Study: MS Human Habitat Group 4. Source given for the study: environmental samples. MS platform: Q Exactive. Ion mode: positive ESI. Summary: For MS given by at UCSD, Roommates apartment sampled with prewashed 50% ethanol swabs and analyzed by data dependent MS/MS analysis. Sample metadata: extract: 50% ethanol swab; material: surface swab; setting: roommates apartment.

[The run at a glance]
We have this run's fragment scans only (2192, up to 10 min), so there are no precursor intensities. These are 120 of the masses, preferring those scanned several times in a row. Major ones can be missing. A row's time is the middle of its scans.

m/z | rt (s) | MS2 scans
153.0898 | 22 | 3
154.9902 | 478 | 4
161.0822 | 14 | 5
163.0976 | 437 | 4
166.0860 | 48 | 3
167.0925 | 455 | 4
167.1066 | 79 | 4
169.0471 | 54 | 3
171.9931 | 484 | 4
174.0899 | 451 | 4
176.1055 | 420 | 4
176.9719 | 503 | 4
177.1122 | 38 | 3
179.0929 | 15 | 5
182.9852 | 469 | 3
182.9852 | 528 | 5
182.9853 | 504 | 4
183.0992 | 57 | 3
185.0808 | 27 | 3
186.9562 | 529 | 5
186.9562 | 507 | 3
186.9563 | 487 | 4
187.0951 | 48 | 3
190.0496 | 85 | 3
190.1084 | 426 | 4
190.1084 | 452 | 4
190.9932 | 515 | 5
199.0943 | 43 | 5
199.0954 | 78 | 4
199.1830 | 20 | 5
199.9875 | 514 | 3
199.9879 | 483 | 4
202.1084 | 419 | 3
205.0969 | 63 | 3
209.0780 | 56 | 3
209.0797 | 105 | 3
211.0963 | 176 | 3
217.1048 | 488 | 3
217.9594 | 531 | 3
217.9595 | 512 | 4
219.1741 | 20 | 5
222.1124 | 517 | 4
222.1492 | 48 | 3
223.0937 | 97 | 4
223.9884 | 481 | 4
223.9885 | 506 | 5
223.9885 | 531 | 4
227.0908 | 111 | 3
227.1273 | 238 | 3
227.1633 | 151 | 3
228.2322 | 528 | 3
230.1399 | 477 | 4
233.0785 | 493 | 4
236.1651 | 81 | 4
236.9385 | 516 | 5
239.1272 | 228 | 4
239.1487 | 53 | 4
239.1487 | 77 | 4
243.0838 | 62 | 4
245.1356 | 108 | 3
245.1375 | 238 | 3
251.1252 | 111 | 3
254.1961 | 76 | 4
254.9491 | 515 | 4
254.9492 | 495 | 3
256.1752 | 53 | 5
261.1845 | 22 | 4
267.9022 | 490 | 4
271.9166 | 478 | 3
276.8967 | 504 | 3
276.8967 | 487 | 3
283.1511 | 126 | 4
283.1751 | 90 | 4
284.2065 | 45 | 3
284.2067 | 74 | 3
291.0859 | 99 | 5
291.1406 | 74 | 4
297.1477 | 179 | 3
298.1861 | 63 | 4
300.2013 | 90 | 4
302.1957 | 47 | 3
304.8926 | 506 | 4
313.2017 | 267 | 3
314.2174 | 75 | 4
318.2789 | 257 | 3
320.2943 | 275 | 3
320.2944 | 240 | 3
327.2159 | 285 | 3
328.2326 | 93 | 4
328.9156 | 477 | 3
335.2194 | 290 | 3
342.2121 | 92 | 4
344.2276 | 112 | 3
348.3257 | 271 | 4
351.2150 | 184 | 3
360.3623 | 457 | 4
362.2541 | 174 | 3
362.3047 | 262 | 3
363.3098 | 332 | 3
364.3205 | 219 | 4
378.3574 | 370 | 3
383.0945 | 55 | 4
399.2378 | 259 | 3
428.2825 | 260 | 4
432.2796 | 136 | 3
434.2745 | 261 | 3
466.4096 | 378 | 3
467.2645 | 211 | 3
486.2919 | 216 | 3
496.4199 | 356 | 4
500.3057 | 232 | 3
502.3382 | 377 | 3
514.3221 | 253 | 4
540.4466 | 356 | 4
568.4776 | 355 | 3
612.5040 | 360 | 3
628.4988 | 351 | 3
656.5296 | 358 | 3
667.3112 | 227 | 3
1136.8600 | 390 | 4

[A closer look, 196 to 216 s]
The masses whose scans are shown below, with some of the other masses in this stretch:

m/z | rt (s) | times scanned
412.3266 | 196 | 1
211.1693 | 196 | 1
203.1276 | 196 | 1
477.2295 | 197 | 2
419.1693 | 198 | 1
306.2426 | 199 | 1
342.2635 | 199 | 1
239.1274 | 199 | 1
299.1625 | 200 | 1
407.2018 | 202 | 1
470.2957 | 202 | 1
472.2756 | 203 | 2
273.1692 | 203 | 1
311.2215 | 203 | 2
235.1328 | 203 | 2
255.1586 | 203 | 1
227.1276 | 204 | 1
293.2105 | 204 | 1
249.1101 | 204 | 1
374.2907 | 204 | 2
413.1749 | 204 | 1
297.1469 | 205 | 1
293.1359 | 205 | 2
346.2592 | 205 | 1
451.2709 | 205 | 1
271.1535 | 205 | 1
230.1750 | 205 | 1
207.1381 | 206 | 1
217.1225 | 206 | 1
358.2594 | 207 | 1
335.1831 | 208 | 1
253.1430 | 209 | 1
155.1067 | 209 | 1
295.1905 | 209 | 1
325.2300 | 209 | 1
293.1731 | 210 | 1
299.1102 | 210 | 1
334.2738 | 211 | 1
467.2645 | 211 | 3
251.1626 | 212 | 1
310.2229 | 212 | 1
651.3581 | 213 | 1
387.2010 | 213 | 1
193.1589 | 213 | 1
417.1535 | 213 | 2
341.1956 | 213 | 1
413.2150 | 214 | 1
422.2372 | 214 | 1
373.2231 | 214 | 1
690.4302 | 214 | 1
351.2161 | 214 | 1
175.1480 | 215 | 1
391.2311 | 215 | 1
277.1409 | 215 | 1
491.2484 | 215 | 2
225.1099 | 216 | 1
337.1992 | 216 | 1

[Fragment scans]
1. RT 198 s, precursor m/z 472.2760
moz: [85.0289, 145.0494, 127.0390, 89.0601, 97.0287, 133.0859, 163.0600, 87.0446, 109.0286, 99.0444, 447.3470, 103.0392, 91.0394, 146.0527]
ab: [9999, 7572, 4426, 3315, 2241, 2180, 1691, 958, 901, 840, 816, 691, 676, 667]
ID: C20H42NO11+; most likely C20H38O11 as [M+NH4]+. No structure assigned. Class: Fatty Acyls.
Ranked candidates for C20H38O11 [M+NH4]+:
- CCCCCCCCOC1OC(CO)C(OC2OC(CO)C(O)C(O)C2O)C(O)C1O 18%
- not listed 82%
Peak assignments:
- m/z 163.0600 C6H11O5+
- m/z 145.0494 C6H9O4+
- m/z 127.0390 C6H7O3+
- m/z 109.0286 C6H5O2+
- m/z 103.0392 C4H7O3+
- m/z 99.0444 C5H7O2+
- m/z 97.0287 C5H5O2+
- m/z 91.0394 C3H7O3+
- m/z 89.0601 C4H9O2+
- m/z 87.0446 C4H7O2+
- m/z 85.0289 C4H5O2+

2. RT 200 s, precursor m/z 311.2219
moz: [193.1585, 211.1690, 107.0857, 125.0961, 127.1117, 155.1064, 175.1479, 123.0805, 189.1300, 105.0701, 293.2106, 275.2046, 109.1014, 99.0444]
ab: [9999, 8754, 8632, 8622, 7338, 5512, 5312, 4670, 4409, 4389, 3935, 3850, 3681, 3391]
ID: Composition C18H31O4+; not identified further.
Peak assignments:
- m/z 293.2106 C18H29O3+ loss of H2O
- m/z 211.1690 C13H23O2+
- m/z 193.1585 C13H21O+
- m/z 175.1479 C13H19+
- m/z 155.1064 C9H15O2+
- m/z 127.1117 C8H15O+
- m/z 125.0961 C8H13O+
- m/z 123.0805 C8H11O+
- m/z 109.1014 C8H13+
- m/z 107.0857 C8H11+
- m/z 105.0701 C8H9+
- m/z 99.0444 C5H7O2+

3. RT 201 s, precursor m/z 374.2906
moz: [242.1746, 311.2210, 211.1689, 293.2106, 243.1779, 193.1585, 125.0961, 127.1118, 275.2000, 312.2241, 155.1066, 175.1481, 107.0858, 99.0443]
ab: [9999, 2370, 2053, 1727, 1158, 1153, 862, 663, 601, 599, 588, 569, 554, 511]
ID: Tentative composition C20H40NO5+.
Peak assignments:
- m/z 311.2210 C18H31O4+
- m/z 293.2106 C18H29O3+
- m/z 275.2000 C18H27O2+
- m/z 242.1746 C13H24NO3+
- m/z 211.1689 C13H23O2+
- m/z 193.1585 C13H21O+
- m/z 175.1481 C13H19+
- m/z 155.1066 C9H15O2+
- m/z 127.1118 C8H15O+
- m/z 125.0961 C8H13O+
- m/z 107.0858 C8H11+
- m/z 99.0443 C5H7O2+

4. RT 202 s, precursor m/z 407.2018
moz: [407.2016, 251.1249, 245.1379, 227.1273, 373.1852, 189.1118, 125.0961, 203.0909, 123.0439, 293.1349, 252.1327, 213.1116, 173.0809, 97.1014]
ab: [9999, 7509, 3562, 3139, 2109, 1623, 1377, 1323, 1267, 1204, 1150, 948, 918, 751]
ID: Candidate ion formulas, none certain: C17H31N2O9+, score 0.80. If right, neutral C17H30N2O9, [M+H]+. If C17H31N2O9+: peaks explained: 293.1349 C11H21N2O7+, 251.1249 C9H19N2O6+, 245.1379 C12H21O5+, 227.1273 C12H19O4+, 213.1116 C11H17O4+, 203.0909 C9H15O5+, 189.1118 C9H17O4+, 173.0809 C8H13O4+, 125.0961 C8H13O+, 123.0439 C7H7O2+, 97.1014 C7H13+. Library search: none.

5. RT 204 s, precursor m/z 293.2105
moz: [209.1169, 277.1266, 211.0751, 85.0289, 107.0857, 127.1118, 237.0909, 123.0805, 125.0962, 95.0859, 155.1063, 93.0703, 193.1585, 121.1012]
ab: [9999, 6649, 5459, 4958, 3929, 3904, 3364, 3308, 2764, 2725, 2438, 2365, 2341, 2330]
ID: Small ions: 127.1118 C8H15O+, 125.0962 C8H13O+, 123.0805 C8H11O+, 121.1012 C9H13+, 107.0857 C8H11+, 95.0859 C7H11+, 93.0703 C7H9+, 85.0289 C4H5O2+. No formula scored well. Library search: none.

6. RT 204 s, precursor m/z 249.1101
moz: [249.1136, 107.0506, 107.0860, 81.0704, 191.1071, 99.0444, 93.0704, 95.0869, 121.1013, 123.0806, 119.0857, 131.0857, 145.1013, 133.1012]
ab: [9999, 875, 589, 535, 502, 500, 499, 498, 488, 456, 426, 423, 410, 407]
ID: Small ions: 123.0806 C8H11O+, 121.1013 C9H13+, 119.0857 C9H11+, 107.0860 C8H11+, 99.0444 C5H7O2+, 93.0704 C7H9+, 81.0704 C6H9+. No formula scored well. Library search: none.

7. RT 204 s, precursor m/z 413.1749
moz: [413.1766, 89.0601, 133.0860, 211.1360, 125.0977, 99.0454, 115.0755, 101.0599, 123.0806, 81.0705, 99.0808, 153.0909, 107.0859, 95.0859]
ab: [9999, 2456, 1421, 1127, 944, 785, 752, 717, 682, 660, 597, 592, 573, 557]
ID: Small ions: 123.0806 C8H11O+, 115.0755 C6H11O2+, 107.0859 C8H11+, 101.0599 C5H9O2+, 99.0808 C6H11O+, 95.0859 C7H11+, 89.0601 C4H9O2+, 81.0705 C6H9+. Commonly read as 89.0601 (polyethylene glycol unit), though other structures fit. No formula scored well. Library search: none.

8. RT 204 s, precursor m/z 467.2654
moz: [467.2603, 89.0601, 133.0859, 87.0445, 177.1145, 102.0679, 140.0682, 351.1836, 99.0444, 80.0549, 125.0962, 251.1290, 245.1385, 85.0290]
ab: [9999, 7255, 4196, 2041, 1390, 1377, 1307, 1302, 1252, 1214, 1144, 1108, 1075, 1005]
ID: Small ions: 125.0962 C8H13O+, 99.0444 C5H7O2+, 89.0601 C4H9O2+, 87.0445 C4H7O2+, 85.0290 C4H5O2+. Commonly read as 89.0601 (polyethylene glycol unit), though other structures fit. No formula scored well. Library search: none.

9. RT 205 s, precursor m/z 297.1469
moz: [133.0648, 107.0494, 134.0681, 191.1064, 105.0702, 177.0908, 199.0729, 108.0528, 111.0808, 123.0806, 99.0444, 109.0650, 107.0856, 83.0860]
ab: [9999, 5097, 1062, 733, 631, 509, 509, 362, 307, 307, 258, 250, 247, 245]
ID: Composition C19H21O3+; not identified further.
Peak assignments:
- m/z 191.1064 C12H15O2+
- m/z 177.0908 C11H13O2+
- m/z 133.0648 C9H9O+
- m/z 107.0494 C7H7O+
- m/z 105.0702 C8H9+

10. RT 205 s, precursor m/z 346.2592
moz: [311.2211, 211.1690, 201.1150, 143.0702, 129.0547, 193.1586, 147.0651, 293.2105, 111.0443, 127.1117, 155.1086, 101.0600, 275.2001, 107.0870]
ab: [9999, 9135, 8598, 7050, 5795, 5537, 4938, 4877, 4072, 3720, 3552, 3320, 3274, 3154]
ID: Composition C18H36NO5+; not identified further. This scan alone may not settle the call.
Peak assignments:
- m/z 311.2211 C18H31O4+ loss of H2O + NH3
- m/z 293.2105 C18H29O3+ loss of 2 H2O + NH3
- m/z 275.2001 C18H27O2+
- m/z 211.1690 C13H23O2+
- m/z 147.0651 C6H11O4+
- m/z 143.0702 C7H11O3+
- m/z 129.0547 C6H9O3+
- m/z 127.1117 C8H15O+
- m/z 111.0443 C6H7O2+
- m/z 101.0600 C5H9O2+

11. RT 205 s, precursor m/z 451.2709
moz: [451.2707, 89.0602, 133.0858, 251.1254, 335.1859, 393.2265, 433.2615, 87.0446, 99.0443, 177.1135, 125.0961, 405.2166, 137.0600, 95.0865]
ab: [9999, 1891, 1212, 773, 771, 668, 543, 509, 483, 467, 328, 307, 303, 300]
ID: Precursor loses H2O to 433.2615. Small ions: 125.0961 C8H13O+, 99.0443 C5H7O2+, 89.0602 C4H9O2+, 87.0446 C4H7O2+. Commonly read as 89.0602 (polyethylene glycol unit), though other structures fit. No formula scored well. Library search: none.

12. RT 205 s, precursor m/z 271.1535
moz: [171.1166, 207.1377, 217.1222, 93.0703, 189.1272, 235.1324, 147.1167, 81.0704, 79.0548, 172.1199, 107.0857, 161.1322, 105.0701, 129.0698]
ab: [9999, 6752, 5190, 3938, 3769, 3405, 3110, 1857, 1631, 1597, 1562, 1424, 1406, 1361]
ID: C14H23O5+; most likely C14H22O5 as [M+H]+. No structure assigned.
Peak assignments:
- m/z 235.1324 C14H19O3+ loss of 2 H2O
- m/z 217.1222 C14H17O2+ loss of 3 H2O
- m/z 207.1377 C13H19O2+ loss of CH2O2 + H2O
- m/z 189.1272 C13H17O+
- m/z 171.1166 C13H15+
- m/z 161.1322 C12H17+
- m/z 147.1167 C11H15+
- m/z 129.0698 C10H9+
- m/z 107.0857 C8H11+
- m/z 105.0701 C8H9+
- m/z 93.0703 C7H9+
- m/z 81.0704 C6H9+
- m/z 79.0548 C6H7+

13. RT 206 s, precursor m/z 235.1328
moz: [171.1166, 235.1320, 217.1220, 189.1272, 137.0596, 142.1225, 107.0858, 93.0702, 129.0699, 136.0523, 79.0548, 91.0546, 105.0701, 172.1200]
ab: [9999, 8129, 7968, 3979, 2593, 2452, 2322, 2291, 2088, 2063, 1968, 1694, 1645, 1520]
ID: Elutes with scan 12, and together they fit one molecule, C14H22O5, as [M+H]+ there and [M+H-2H2O]+ here. The ion is then C14H19O3+.
Peak assignments:
- m/z 235.1320 precursor
- m/z 217.1220 C14H17O2+ loss of H2O
- m/z 189.1272 C13H17O+ loss of CH2O2
- m/z 171.1166 C13H15+ loss of CH2O2 + H2O
- m/z 137.0596 C8H9O2+ loss of C6H10O
- m/z 136.0523 C8H8O2+•
- m/z 129.0699 C10H9+
- m/z 107.0858 C8H11+
- m/z 105.0701 C8H9+
- m/z 93.0702 C7H9+
- m/z 91.0546 C7H7+
- m/z 79.0548 C6H7+

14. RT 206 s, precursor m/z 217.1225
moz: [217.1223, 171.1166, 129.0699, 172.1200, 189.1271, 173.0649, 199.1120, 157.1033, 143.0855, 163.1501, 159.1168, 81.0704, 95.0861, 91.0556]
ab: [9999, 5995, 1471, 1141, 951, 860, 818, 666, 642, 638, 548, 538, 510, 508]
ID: Composition C14H17O2+; not identified further.
Peak assignments:
- m/z 217.1223 precursor
- m/z 199.1120 C14H15O+ loss of H2O
- m/z 189.1271 C13H17O+ loss of CO
- m/z 171.1166 C13H15+ loss of CH2O2
- m/z 159.1168 C12H15+ loss of C2H2O2
- m/z 143.0855 C11H11+ loss of C3H6O2
- m/z 129.0699 C10H9+ loss of C4H8O2
- m/z 95.0861 C7H11+
- m/z 81.0704 C6H9+

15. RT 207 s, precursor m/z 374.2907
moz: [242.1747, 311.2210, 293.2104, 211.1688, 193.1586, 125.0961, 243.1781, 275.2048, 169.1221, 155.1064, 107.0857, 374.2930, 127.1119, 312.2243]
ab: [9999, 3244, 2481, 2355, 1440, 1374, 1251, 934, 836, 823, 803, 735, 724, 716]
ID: Tentative composition C20H40NO5+.
Peak assignments:
- m/z 374.2930 precursor
- m/z 311.2210 C18H31O4+
- m/z 293.2104 C18H29O3+
- m/z 242.1747 C13H24NO3+
- m/z 211.1688 C13H23O2+
- m/z 193.1586 C13H21O+
- m/z 169.1221 C10H17O2+
- m/z 155.1064 C9H15O2+
- m/z 127.1119 C8H15O+
- m/z 125.0961 C8H13O+
- m/z 107.0857 C8H11+

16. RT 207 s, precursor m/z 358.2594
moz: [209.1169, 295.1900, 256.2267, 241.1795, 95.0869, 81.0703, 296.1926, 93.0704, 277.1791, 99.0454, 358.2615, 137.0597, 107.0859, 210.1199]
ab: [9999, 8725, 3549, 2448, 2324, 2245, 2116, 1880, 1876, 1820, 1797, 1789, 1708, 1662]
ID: Tentative composition C19H36NO5+. This scan alone may not settle the call.
Peak assignments:
- m/z 358.2615 precursor
- m/z 295.1900 C17H27O4+
- m/z 277.1791 C17H25O3+
- m/z 256.2267 C15H30NO2+
- m/z 241.1795 C14H25O3+
- m/z 137.0597 C8H9O2+
- m/z 107.0859 C8H11+
- m/z 93.0704 C7H9+
- m/z 81.0703 C6H9+

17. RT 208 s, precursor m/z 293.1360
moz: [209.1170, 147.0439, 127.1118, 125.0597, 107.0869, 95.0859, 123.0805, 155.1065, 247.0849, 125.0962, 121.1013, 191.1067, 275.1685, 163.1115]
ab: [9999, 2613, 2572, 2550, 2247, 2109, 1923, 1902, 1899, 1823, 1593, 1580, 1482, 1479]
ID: Elutes with scan 12, and together they fit one molecule, C14H22O5, as [M+H]+ there and [M+Na]+ here. Going by this scan only: Small ions: 127.1118 C8H15O+, 125.0962 C8H13O+, 125.0597 C7H9O2+, 123.0805 C8H11O+, 121.1013 C9H13+, 95.0859 C7H11+. Candidate ion formulas, none certain: C14H20F3O3+, score 0.19. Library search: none.

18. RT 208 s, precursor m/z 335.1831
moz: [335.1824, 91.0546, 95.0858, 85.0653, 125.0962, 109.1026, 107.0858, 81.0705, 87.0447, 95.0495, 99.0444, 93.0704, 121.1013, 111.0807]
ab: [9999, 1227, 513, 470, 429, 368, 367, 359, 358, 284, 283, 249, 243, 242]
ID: Tentative composition C17H28NaO5+. This ion alone may not settle the call.
Peak assignments:
- m/z 335.1824 precursor
- m/z 125.0962 C8H13O+
- m/z 121.1013 C9H13+
- m/z 111.0807 C7H11O+
- m/z 107.0858 C8H11+
- m/z 99.0444 C5H7O2+
- m/z 95.0858 C7H11+
- m/z 95.0495 C6H7O+
- m/z 93.0704 C7H9+
- m/z 91.0546 C7H7+
- m/z 87.0447 C4H7O2+
- m/z 85.0653 C5H9O+
- m/z 81.0705 C6H9+

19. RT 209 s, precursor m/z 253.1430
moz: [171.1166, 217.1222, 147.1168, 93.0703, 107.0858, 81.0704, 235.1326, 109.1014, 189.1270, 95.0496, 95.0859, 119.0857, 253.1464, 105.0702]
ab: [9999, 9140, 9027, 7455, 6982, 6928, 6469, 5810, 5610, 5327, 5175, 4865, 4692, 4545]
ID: Appears at about the same time as scan 12, and the two masses fit one molecule, C14H22O5, as [M+H]+ there and [M+H-H2O]+ here. That would make the ion C14H21O4+.
Peak assignments:
- m/z 253.1464 precursor
- m/z 235.1326 C14H19O3+ loss of H2O
- m/z 217.1222 C14H17O2+ loss of 2 H2O
- m/z 189.1270 C13H17O+ loss of CH2O2 + H2O
- m/z 171.1166 C13H15+
- m/z 147.1168 C11H15+
- m/z 119.0857 C9H11+
- m/z 109.1014 C8H13+
- m/z 107.0858 C8H11+
- m/z 105.0702 C8H9+
- m/z 95.0859 C7H11+
- m/z 95.0496 C6H7O+
- m/z 93.0703 C7H9+
- m/z 81.0704 C6H9+

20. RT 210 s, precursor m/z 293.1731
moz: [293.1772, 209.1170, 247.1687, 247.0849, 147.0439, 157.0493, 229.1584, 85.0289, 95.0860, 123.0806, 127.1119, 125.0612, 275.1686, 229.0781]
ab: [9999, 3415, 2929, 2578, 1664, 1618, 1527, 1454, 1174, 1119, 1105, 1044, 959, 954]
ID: Precursor loses CH2O2 to 247.1687, CH2O2 + H2O to 229.1584. Small ions: 127.1119 C8H15O+, 123.0806 C8H11O+, 95.0860 C7H11+, 85.0289 C4H5O2+. No formula scored well. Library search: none.

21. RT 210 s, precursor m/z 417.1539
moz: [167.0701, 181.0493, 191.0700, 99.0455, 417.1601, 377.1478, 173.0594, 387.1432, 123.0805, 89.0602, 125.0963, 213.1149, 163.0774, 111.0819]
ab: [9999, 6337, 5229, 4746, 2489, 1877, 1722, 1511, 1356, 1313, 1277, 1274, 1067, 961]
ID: Composition C22H25O8+; not identified further.
Peak assignments:
- m/z 387.1432 C21H23O7+ loss of CH2O
- m/z 191.0700 C11H11O3+
- m/z 181.0493 C9H9O4+
- m/z 173.0594 C11H9O2+
- m/z 167.0701 C9H11O3+
- m/z 125.0963 C8H13O+
- m/z 123.0805 C8H11O+
- m/z 89.0602 C4H9O2+

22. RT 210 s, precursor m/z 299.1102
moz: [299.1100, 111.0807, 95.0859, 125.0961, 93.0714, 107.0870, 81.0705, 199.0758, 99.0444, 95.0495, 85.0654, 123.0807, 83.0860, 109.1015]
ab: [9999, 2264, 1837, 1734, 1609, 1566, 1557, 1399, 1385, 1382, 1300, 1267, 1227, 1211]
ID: Likely Triethyl citrate, CCOC(=O)CC(O)(CC(=O)OCC)C(=O)OCC or a close isomer (C12H20O7, [M+Na]+).

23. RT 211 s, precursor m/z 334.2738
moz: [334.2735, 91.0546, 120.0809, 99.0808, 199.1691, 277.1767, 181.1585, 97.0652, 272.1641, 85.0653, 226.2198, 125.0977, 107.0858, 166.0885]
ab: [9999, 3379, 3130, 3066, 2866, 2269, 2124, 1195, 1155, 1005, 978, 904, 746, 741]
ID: Tentative composition C21H36NO2+.
Peak assignments:
- m/z 334.2735 precursor
- m/z 199.1691 C12H23O2+
- m/z 181.1585 C12H21O+
- m/z 120.0809 C8H10N+
- m/z 107.0858 C8H11+
- m/z 99.0808 C6H11O+
- m/z 97.0652 C6H9O+
- m/z 91.0546 C7H7+
- m/z 85.0653 C5H9O+

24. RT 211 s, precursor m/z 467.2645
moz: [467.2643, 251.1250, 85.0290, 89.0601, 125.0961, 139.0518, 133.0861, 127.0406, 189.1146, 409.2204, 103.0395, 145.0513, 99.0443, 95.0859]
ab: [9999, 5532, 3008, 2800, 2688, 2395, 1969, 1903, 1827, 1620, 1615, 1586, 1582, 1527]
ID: Small ions: 145.0513 C7H5N4+, 125.0961 C8H13O+, 103.0395 C4H7O3+, 99.0443 C5H7O2+, 95.0859 C7H11+, 89.0601 C4H9O2+, 85.0290 C4H5O2+. Commonly read as 89.0601 (polyethylene glycol unit), though other structures fit. No formula scored well. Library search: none.

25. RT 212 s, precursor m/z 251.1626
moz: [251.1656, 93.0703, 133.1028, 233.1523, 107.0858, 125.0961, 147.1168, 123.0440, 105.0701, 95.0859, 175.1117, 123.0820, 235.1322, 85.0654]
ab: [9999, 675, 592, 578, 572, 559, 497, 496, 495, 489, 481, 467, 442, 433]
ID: Tentative composition C15H23O3+. This scan alone may not settle the call.
Peak assignments:
- m/z 251.1656 precursor
- m/z 235.1322 C14H19O3+ loss of CH4
- m/z 175.1117 C12H15O+ loss of C3H8O2
- m/z 147.1168 C11H15+
- m/z 125.0961 C8H13O+
- m/z 123.0440 C7H7O2+
- m/z 107.0858 C8H11+
- m/z 105.0701 C8H9+
- m/z 95.0859 C7H11+
- m/z 93.0703 C7H9+
- m/z 85.0654 C5H9O+

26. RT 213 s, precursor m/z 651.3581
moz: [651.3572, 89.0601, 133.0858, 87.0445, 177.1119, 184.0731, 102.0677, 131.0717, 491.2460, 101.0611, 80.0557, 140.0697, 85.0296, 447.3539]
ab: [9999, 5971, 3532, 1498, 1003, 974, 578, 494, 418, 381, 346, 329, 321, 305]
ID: Tentative composition C31H55O14+.
Peak assignments:
- m/z 651.3572 precursor
- m/z 177.1119 C8H17O4+
- m/z 89.0601 C4H9O2+
- m/z 87.0445 C4H7O2+

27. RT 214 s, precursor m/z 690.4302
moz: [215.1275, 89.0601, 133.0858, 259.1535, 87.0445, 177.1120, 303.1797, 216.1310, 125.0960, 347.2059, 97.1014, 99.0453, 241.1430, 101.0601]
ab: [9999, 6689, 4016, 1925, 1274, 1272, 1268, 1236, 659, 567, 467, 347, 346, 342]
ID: C31H64NO15+; most likely C31H60O15 as [M+NH4]+. No structure assigned.
Ranked candidates for C31H60O15 [M+NH4]+:
- O=C(O)CCCCCCCC(=O)OCCOCCOCCOCCOCCOCCOCCOCCOCCOCCOCCO (in silico) 20%
- not listed 80%
Peak assignments:
- m/z 347.2059 C17H31O7+
- m/z 303.1797 C15H27O6+
- m/z 259.1535 C13H23O5+
- m/z 215.1275 C11H19O4+
- m/z 177.1120 C8H17O4+
- m/z 125.0960 C8H13O+
- m/z 97.1014 C7H13+
- m/z 89.0601 C4H9O2+
- m/z 87.0445 C4H7O2+

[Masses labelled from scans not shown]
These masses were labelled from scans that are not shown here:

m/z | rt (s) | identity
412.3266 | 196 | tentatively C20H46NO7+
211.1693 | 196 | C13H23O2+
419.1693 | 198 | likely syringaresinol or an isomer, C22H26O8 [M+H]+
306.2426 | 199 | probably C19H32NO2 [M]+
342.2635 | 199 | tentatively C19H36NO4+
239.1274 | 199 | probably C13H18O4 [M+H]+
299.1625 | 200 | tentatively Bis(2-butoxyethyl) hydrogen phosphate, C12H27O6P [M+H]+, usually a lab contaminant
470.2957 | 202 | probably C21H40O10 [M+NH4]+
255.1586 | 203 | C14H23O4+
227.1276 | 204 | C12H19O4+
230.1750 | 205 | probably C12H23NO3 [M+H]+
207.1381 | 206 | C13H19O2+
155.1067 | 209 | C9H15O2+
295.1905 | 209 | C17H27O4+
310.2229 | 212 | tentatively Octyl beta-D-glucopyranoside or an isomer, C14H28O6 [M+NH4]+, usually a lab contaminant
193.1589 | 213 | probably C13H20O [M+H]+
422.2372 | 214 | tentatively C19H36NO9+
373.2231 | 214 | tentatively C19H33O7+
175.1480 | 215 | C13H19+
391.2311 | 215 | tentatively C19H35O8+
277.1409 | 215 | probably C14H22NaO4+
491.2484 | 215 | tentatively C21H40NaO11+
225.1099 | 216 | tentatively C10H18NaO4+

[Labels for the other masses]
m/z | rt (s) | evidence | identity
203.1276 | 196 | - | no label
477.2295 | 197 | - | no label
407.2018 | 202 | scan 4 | no label
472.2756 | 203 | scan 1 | probably C20H38O11 [M+NH4]+
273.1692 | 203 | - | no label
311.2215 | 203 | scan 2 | C18H31O4+
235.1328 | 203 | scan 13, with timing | probably [M+H-2H2O]+ of the molecule that gives 271.1535 (C14H22O5)
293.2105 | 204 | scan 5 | no label
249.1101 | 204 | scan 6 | no label
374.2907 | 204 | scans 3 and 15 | tentatively C20H40NO5+
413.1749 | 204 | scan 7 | no label
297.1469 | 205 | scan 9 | C19H21O3+
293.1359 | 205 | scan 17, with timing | probably [M+Na]+ of the molecule that gives 271.1535 (C14H22O5)
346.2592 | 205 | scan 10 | probably C18H36NO5+
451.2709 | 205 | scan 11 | no label
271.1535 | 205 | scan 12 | probably C14H22O5 [M+H]+
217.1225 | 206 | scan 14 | C14H17O2+
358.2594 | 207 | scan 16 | tentatively C19H36NO5+
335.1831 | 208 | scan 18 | tentatively C17H28NaO5+
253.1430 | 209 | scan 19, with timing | probably [M+H-H2O]+ of the molecule that gives 271.1535 (C14H22O5)
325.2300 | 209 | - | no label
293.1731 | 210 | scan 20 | no label
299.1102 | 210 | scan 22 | likely Triethyl citrate or an isomer, C12H20O7 [M+Na]+, usually a lab contaminant
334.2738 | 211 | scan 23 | tentatively C21H36NO2+
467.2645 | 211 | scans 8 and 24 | no label
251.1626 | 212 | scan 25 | tentatively C15H23O3+
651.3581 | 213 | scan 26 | tentatively C31H55O14+
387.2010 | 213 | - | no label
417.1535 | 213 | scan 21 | C22H25O8+
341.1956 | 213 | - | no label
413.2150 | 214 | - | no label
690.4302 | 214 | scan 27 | probably C31H60O15 [M+NH4]+
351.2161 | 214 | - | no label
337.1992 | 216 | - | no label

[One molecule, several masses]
- At 205 s, 4 masses probably come from one molecule, C14H22O5: 271.1535 [M+H]+, 293.1359 [M+Na]+, 253.1430 [M+H-H2O]+ and 235.1328 [M+H-2H2O]+.